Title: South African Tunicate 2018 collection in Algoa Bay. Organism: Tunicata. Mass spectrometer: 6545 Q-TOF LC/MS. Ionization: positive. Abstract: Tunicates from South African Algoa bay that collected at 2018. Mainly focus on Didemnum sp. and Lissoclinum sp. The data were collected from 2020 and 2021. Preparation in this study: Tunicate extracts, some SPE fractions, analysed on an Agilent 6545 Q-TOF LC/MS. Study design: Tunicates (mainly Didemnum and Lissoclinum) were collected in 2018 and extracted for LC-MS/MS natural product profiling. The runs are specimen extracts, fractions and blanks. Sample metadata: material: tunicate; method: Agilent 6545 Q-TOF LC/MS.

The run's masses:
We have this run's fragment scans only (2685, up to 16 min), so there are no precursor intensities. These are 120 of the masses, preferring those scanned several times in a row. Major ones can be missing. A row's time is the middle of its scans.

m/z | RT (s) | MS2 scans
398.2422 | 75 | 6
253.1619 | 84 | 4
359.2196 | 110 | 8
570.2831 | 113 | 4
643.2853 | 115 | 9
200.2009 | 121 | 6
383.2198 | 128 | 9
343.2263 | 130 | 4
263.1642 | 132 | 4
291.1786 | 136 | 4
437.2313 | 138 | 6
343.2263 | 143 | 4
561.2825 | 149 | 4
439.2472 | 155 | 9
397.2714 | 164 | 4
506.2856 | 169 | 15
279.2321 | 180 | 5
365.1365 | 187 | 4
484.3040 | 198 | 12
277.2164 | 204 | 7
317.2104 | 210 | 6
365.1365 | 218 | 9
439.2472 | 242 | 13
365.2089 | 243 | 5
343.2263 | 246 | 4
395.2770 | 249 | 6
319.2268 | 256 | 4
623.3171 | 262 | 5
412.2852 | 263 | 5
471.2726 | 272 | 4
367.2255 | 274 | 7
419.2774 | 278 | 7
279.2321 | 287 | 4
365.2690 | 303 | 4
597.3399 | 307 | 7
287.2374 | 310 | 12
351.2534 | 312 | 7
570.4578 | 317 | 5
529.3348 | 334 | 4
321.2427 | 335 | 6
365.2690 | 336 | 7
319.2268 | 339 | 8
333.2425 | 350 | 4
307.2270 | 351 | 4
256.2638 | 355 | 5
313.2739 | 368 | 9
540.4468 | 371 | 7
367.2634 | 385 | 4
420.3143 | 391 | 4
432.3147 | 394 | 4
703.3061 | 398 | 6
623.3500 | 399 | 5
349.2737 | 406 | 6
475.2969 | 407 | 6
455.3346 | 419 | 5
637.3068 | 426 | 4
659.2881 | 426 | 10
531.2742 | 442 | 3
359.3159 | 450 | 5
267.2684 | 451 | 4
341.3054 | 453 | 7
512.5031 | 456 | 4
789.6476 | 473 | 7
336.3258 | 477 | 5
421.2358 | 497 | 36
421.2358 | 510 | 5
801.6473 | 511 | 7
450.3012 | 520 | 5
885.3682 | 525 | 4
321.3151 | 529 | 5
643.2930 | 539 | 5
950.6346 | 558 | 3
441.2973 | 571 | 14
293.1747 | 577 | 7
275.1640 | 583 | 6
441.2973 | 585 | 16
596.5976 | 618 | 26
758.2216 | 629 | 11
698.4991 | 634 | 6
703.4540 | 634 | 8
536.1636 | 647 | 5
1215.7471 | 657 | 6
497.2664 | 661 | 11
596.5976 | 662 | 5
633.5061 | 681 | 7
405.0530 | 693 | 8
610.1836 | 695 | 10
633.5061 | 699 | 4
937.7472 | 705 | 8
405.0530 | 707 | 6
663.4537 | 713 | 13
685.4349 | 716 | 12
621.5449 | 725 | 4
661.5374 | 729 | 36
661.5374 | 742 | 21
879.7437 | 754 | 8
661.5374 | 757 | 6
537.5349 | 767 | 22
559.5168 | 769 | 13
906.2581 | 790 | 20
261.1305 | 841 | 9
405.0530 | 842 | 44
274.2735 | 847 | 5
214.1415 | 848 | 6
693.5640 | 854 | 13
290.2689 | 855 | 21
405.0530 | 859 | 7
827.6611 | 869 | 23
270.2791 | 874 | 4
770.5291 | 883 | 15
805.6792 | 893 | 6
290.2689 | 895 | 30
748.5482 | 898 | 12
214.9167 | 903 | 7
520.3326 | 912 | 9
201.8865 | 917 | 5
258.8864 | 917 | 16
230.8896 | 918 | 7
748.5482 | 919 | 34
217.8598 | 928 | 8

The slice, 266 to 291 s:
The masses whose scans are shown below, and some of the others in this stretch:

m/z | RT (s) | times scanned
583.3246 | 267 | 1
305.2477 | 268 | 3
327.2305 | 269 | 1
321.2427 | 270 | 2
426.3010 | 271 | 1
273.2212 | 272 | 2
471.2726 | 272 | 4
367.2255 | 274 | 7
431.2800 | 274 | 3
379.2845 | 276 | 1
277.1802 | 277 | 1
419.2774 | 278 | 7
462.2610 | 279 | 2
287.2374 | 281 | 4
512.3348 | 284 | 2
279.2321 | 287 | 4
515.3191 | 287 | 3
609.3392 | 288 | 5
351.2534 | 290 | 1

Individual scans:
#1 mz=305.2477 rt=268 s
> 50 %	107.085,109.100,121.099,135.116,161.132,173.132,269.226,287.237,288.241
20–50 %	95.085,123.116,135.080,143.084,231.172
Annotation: Ion formula C20H33O2+; adduct and structure open. Estimated probability 1.00.
Peak formulas, by exact mass: 287.237 C20H31O+ (H2O lost); 269.226 C20H29+ (2 H2O lost); 173.132 C13H17+; 161.132 C12H17+; 143.084 C11H11+; 135.116 C10H15+; 135.080 C9H11O+; 123.116 C9H15+; 109.100 C8H13+; 107.085 C8H11+; 95.085 C7H11+

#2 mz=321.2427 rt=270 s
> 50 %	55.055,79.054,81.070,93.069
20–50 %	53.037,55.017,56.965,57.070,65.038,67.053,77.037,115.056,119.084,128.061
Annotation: Ion formula C20H33O3+; adduct and structure open. Estimated probability 1.00.
Peak formulas, by exact mass: 128.061 C10H8+•; 93.069 C7H9+; 81.070 C6H9+; 79.054 C6H7+; 65.038 C5H5+; 57.070 C4H9+; 55.055 C4H7+

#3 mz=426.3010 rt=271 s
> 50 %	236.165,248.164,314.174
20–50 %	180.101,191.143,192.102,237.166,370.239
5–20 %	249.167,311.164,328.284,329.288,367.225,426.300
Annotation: Precursor loses C4H8 to 370.239. Tentative formulas, best first: C27H40NO3+, score 0.72. Top candidate: [M+H]+ of C27H39NO3. Under C27H40NO3+: fragments: 370.239 C23H32NO3+, 367.225 C24H31O3+, 314.174 C19H24NO3+, 311.164 C20H23O3+, 248.164 C15H22NO2+, 236.165 C14H22NO2+, 192.102 C11H14NO2+, 191.143 C13H19O+, 180.101 C10H14NO2+. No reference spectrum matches.

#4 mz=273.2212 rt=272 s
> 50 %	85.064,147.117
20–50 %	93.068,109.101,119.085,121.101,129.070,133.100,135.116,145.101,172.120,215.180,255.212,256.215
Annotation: Ion formula C19H29O+; adduct and structure open. Estimated probability 0.99.
Peak formulas, by exact mass: 255.212 C19H27+ (H2O lost); 215.180 C16H23+ (C3H6O lost); 147.117 C11H15+; 145.101 C11H13+; 135.116 C10H15+; 129.070 C10H9+; 121.101 C9H13+; 119.085 C9H11+; 109.101 C8H13+; 85.064 C5H9O+

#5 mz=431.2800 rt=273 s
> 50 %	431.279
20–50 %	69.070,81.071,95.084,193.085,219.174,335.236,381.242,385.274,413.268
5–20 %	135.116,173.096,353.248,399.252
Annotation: Ion formula C26H39O5+; adduct and structure open. Estimated probability 0.97.
Peak formulas, by exact mass: 431.279 C26H39O5+ (precursor); 413.268 C26H37O4+ (H2O lost); 399.252 C25H35O4+ (CH4O lost); 385.274 C25H37O3+ (CH2O2 lost); 381.242 C25H33O3+; 353.248 C24H33O2+ (C2H6O3 lost); 335.236 C24H31O+; 219.174 C15H23O+; 193.085 C11H13O3+; 173.096 C12H13O+; 135.116 C10H15+; 81.071 C6H9+; 69.070 C5H9+

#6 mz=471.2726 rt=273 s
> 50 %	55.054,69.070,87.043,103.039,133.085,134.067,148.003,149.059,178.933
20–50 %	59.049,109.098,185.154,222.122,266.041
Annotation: Tentative composition C26H40NaO6+. Estimated probability 0.54.
Peak formulas, by exact mass: 185.154 C11H21O2+; 149.059 C9H9O2+; 103.039 C4H7O3+; 87.043 C4H7O2+; 69.070 C5H9+; 59.049 C3H7O+; 55.054 C4H7+

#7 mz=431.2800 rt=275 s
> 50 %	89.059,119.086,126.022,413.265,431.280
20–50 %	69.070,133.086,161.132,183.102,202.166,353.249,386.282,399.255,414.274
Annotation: Tentative composition C26H39O5+. This scan alone may not settle the call. Estimated probability 0.73.
Peak formulas, by exact mass: 431.280 C26H39O5+ (precursor); 386.282 C25H38O3+•; 353.249 C24H33O2+ (C2H6O3 lost); 183.102 C10H15O3+; 161.132 C12H17+; 119.086 C9H11+; 69.070 C5H9+

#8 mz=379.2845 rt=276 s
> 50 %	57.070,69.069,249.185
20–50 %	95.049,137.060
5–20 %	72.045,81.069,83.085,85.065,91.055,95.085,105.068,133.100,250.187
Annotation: Likely formula C23H38O4 ([M+H]+, ion C23H39O4+). Estimated probability 0.83.
Peak formulas, by exact mass: 249.185 C16H25O2+; 137.060 C8H9O2+; 133.100 C10H13+; 95.085 C7H11+; 95.049 C6H7O+; 91.055 C7H7+; 85.065 C5H9O+; 83.085 C6H11+; 81.069 C6H9+; 69.069 C5H9+; 57.070 C4H9+

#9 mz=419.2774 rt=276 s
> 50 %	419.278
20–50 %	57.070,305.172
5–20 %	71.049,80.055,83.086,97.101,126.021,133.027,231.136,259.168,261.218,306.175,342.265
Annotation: Low-mass fragments fit 97.101 C7H13+, 83.086 C6H11+, 57.070 C4H9+. Formula: undetermined. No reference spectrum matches.

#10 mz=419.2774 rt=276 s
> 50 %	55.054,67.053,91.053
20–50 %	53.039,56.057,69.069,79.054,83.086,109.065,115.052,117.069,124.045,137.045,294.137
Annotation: Tentative composition C23H40NaO5+. This ion alone may not settle the call. Estimated probability 0.63.
Peak formulas, by exact mass: 137.045 C4H9O5+; 117.069 C9H9+; 109.065 C7H9O+; 91.053 C7H7+; 83.086 C6H11+; 79.054 C6H7+; 67.053 C5H7+; 55.054 C4H7+; 53.039 C4H5+

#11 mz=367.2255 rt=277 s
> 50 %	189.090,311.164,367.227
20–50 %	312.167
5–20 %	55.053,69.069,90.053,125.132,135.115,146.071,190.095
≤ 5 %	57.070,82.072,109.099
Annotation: Tentative composition C22H32NaO3+. This ion alone may not settle the call.

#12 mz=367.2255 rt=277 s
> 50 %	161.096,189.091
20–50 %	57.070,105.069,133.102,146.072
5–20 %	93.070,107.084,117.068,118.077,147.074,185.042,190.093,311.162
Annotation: Tentative composition C22H32NaO3+. This ion alone may not settle the call. Estimated probability 0.55.
Peak formulas, by exact mass: 311.162 C18H24NaO3+ (C4H8 lost); 189.091 C12H13O2+; 161.096 C11H13O+; 146.072 C10H10O+•; 133.102 C10H13+; 118.077 C9H10+•; 105.069 C8H9+; 93.070 C7H9+; 57.070 C4H9+

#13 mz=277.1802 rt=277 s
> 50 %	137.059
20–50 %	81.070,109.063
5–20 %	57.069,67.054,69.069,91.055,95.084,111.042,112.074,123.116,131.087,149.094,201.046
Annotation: Ion formula C17H25O3+; adduct and structure open. This scan alone may not settle the call. Estimated probability 0.93.
Peak formulas, by exact mass: 137.059 C8H9O2+; 91.055 C7H7+; 81.070 C6H9+; 69.069 C5H9+; 67.054 C5H7+

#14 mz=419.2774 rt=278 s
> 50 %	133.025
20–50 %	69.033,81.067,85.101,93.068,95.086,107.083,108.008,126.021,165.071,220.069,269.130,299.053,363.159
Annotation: Tentative composition C23H40NaO5+. This ion alone may not settle the call. Estimated probability 0.59.
Peak formulas, by exact mass: 220.069 C10H13NaO4+•; 165.071 C13H9+; 133.025 C6H6NaO2+; 95.086 C7H11+; 85.101 C6H13+; 69.033 C4H5O+

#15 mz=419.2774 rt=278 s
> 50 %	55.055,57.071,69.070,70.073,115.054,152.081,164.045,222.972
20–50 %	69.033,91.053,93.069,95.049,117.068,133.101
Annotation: Tentative composition C23H40NaO5+. This ion alone may not settle the call. Estimated probability 0.68.
Peak formulas, by exact mass: 133.101 C10H13+; 115.054 C9H7+; 95.049 C6H7O+; 69.070 C5H9+; 69.033 C4H5O+; 55.055 C4H7+

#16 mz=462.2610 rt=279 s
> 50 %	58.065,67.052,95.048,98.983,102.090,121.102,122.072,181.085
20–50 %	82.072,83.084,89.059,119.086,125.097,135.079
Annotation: Low-mass fragments fit 121.102 C9H13+, 119.086 C9H11+, 58.065 C3H8N+. Formula: undetermined. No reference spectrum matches.

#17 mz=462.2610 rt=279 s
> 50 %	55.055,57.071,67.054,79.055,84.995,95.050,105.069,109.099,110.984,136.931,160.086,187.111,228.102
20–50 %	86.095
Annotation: Low-mass fragments fit 160.086 C9H10N3+, 95.050 C6H7O+, 79.055 C6H7+, 67.054 C5H7+, 57.071 C4H9+. Formula: undetermined. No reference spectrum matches.

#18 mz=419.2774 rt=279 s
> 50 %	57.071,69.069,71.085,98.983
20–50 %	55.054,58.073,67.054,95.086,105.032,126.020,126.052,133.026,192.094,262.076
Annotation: Tentative composition C23H40NaO5+. This ion alone may not settle the call.

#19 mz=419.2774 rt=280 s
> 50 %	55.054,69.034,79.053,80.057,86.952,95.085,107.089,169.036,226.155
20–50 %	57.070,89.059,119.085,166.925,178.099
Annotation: Tentative composition C23H40NaO5+. This ion alone may not settle the call. Estimated probability 0.73.
Peak formulas, by exact mass: 178.099 C11H14O2+•; 119.085 C9H11+; 95.085 C7H11+; 69.034 C4H5O+; 57.070 C4H9+; 55.054 C4H7+

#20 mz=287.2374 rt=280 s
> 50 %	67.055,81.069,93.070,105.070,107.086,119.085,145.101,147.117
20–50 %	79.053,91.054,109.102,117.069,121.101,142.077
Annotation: Ion formula C20H31O+; adduct and structure open. Estimated probability 0.99.
Peak formulas, by exact mass: 147.117 C11H15+; 145.101 C11H13+; 142.077 C11H10+•; 121.101 C9H13+; 119.085 C9H11+; 117.069 C9H9+; 109.102 C8H13+; 107.086 C8H11+; 105.070 C8H9+; 93.070 C7H9+; 91.054 C7H7+; 81.069 C6H9+; 79.053 C6H7+; 67.055 C5H7+

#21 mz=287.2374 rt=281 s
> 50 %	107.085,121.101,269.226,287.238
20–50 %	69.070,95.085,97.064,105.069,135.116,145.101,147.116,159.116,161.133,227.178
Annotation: Ion formula C20H31O+; adduct and structure open. Estimated probability 1.00.
Peak formulas, by exact mass: 287.238 C20H31O+ (precursor); 269.226 C20H29+ (H2O lost); 227.178 C17H23+ (C3H8O lost); 161.133 C12H17+; 147.116 C11H15+; 145.101 C11H13+; 135.116 C10H15+; 121.101 C9H13+; 107.085 C8H11+; 95.085 C7H11+; 69.070 C5H9+

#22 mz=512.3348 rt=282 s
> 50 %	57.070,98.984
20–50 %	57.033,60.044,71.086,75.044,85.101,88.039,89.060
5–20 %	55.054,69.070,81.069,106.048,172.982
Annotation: Probably LPS O-18:0, C24H50NO8P, as [M+H]+. Estimated probability 0.71.
Peak formulas, by exact mass: 98.984 H4O4P+; 89.060 C4H9O2+; 88.039 C3H6NO2+; 85.101 C6H13+; 75.044 C3H7O2+; 71.086 C5H11+; 69.070 C5H9+; 60.044 C2H6NO+; 57.070 C4H9+; 57.033 C3H5O+; 55.054 C4H7+

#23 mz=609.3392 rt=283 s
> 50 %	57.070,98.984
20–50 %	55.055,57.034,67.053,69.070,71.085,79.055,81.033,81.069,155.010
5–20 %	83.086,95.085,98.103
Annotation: Tentative composition C34H50NaO8+. This scan alone may not settle the call. Estimated probability 0.79.
Peak formulas, by exact mass: 95.085 C7H11+; 83.086 C6H11+; 81.069 C6H9+; 81.033 C5H5O+; 79.055 C6H7+; 71.085 C5H11+; 69.070 C5H9+; 67.053 C5H7+; 57.070 C4H9+; 57.034 C3H5O+; 55.055 C4H7+

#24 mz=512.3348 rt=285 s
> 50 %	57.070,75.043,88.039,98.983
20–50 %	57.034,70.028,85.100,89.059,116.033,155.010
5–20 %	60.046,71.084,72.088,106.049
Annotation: Probably LPS O-18:0, C24H50NO8P, as [M+H]+. Estimated probability 0.71.
Peak formulas, by exact mass: 155.010 C3H8O5P+; 106.049 C3H8NO3+; 98.983 H4O4P+; 89.059 C4H9O2+; 88.039 C3H6NO2+; 85.100 C6H13+; 75.043 C3H7O2+; 70.028 C3H4NO+; 57.070 C4H9+; 57.034 C3H5O+

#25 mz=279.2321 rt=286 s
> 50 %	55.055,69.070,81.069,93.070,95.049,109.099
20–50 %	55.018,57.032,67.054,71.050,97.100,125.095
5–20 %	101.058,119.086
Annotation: Ion formula C18H31O2+; adduct and structure open. Estimated probability 1.00.
Peak formulas, by exact mass: 119.086 C9H11+; 97.100 C7H13+; 95.049 C6H7O+; 93.070 C7H9+; 81.069 C6H9+; 71.050 C4H7O+; 69.070 C5H9+; 67.054 C5H7+; 55.055 C4H7+; 55.018 C3H3O+

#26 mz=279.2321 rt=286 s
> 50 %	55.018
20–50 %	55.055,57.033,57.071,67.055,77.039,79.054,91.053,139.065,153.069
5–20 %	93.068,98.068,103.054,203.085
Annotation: Ion formula C18H31O2+; adduct and structure open. Estimated probability 0.98.
Peak formulas, by exact mass: 103.054 C8H7+; 79.054 C6H7+; 77.039 C6H5+; 67.055 C5H7+; 57.033 C3H5O+; 55.055 C4H7+; 55.018 C3H3O+

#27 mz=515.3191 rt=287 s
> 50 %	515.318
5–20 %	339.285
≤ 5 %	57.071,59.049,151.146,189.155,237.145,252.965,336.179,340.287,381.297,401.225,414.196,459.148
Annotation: Precursor loses C6H8O6 to 339.285. Low-mass fragments fit 59.049 C3H7O+. Formula: undetermined. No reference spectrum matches.

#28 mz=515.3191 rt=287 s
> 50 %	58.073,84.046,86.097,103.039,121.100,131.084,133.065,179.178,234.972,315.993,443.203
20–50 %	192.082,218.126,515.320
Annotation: Low-mass fragments fit 121.100 C9H13+, 103.039 C4H7O3+, 86.097 C5H12N+. Often a marker: 86.097 (leucine or isoleucine immonium); isomers are possible. Formula: undetermined. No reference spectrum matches.

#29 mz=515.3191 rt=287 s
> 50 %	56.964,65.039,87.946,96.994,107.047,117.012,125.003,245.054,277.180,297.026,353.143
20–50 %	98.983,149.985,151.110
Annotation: Low-mass fragments fit 65.039 C5H5+. Formula: undetermined. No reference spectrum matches.

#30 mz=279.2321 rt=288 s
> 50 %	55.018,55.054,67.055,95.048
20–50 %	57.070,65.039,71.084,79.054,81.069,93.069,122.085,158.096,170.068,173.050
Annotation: Ion formula C18H31O2+; adduct and structure open. Estimated probability 1.00. Class: Fatty Acyls.
Peak formulas, by exact mass: 93.069 C7H9+; 81.069 C6H9+; 79.054 C6H7+; 67.055 C5H7+; 65.039 C5H5+; 57.070 C4H9+; 55.054 C4H7+; 55.018 C3H3O+

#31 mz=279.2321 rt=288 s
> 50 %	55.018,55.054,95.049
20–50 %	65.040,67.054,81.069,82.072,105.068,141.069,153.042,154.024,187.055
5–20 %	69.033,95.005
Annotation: Ion formula C18H31O2+; adduct and structure open.

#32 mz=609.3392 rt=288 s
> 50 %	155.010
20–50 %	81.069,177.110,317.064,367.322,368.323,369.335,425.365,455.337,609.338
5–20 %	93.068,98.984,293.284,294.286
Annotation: Tentative composition C34H50NaO8+. Estimated probability 0.59.
Peak formulas, by exact mass: 609.338 C34H50NaO8+ (precursor); 455.337 C26H47O6+; 369.335 C23H45O3+; 367.322 C23H43O3+; 317.064 C14H14NaO7+; 293.284 C20H37O+; 81.069 C6H9+

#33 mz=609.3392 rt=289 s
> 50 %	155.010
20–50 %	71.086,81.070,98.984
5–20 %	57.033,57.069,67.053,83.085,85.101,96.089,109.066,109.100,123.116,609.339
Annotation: Tentative composition C34H50NaO8+. Estimated probability 0.53.
Peak formulas, by exact mass: 609.339 C34H50NaO8+ (precursor); 123.116 C9H15+; 85.101 C6H13+; 83.085 C6H11+; 81.070 C6H9+; 71.086 C5H11+; 57.069 C4H9+; 57.033 C3H5O+

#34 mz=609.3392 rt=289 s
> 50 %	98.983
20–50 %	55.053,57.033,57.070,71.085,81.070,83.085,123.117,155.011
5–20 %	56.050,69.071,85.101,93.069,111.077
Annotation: Tentatively the lipid LPI 20:1 (C29H55O12P, [M+H-H2O]+). This scan alone may not settle the call. Estimated probability 0.64.
Peak formulas, by exact mass: 155.011 C3H8O5P+; 123.117 C9H15+; 98.983 H4O4P+; 93.069 C7H9+; 85.101 C6H13+; 83.085 C6H11+; 81.070 C6H9+; 71.085 C5H11+; 69.071 C5H9+; 57.070 C4H9+; 57.033 C3H5O+; 55.053 C4H7+

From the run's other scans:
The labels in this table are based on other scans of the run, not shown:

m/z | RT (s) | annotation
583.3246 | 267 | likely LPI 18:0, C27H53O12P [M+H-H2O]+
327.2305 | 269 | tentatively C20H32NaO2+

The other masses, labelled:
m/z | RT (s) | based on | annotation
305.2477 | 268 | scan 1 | C20H33O2+
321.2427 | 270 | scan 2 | C20H33O3+
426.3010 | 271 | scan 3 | not assigned
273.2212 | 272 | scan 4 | C19H29O+
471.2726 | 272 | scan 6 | tentatively C26H40NaO6+
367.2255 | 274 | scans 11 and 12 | tentatively C22H32NaO3+
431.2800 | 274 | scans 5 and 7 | C26H39O5+
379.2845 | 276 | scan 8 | probably C23H38O4 [M+H]+
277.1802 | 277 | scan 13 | probably C17H25O3+
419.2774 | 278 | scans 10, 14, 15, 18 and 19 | tentatively C23H40NaO5+
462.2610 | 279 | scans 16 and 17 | not assigned
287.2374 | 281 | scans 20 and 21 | C20H31O+
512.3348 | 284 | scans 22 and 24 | likely LPS O-18:0, C24H50NO8P [M+H]+
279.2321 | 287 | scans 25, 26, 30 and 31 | C18H31O2+
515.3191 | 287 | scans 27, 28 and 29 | not assigned
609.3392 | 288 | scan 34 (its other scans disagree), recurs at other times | tentatively LPI 20:1, C29H55O12P [M+H-H2O]+ (perhaps background, or a peak's tail)
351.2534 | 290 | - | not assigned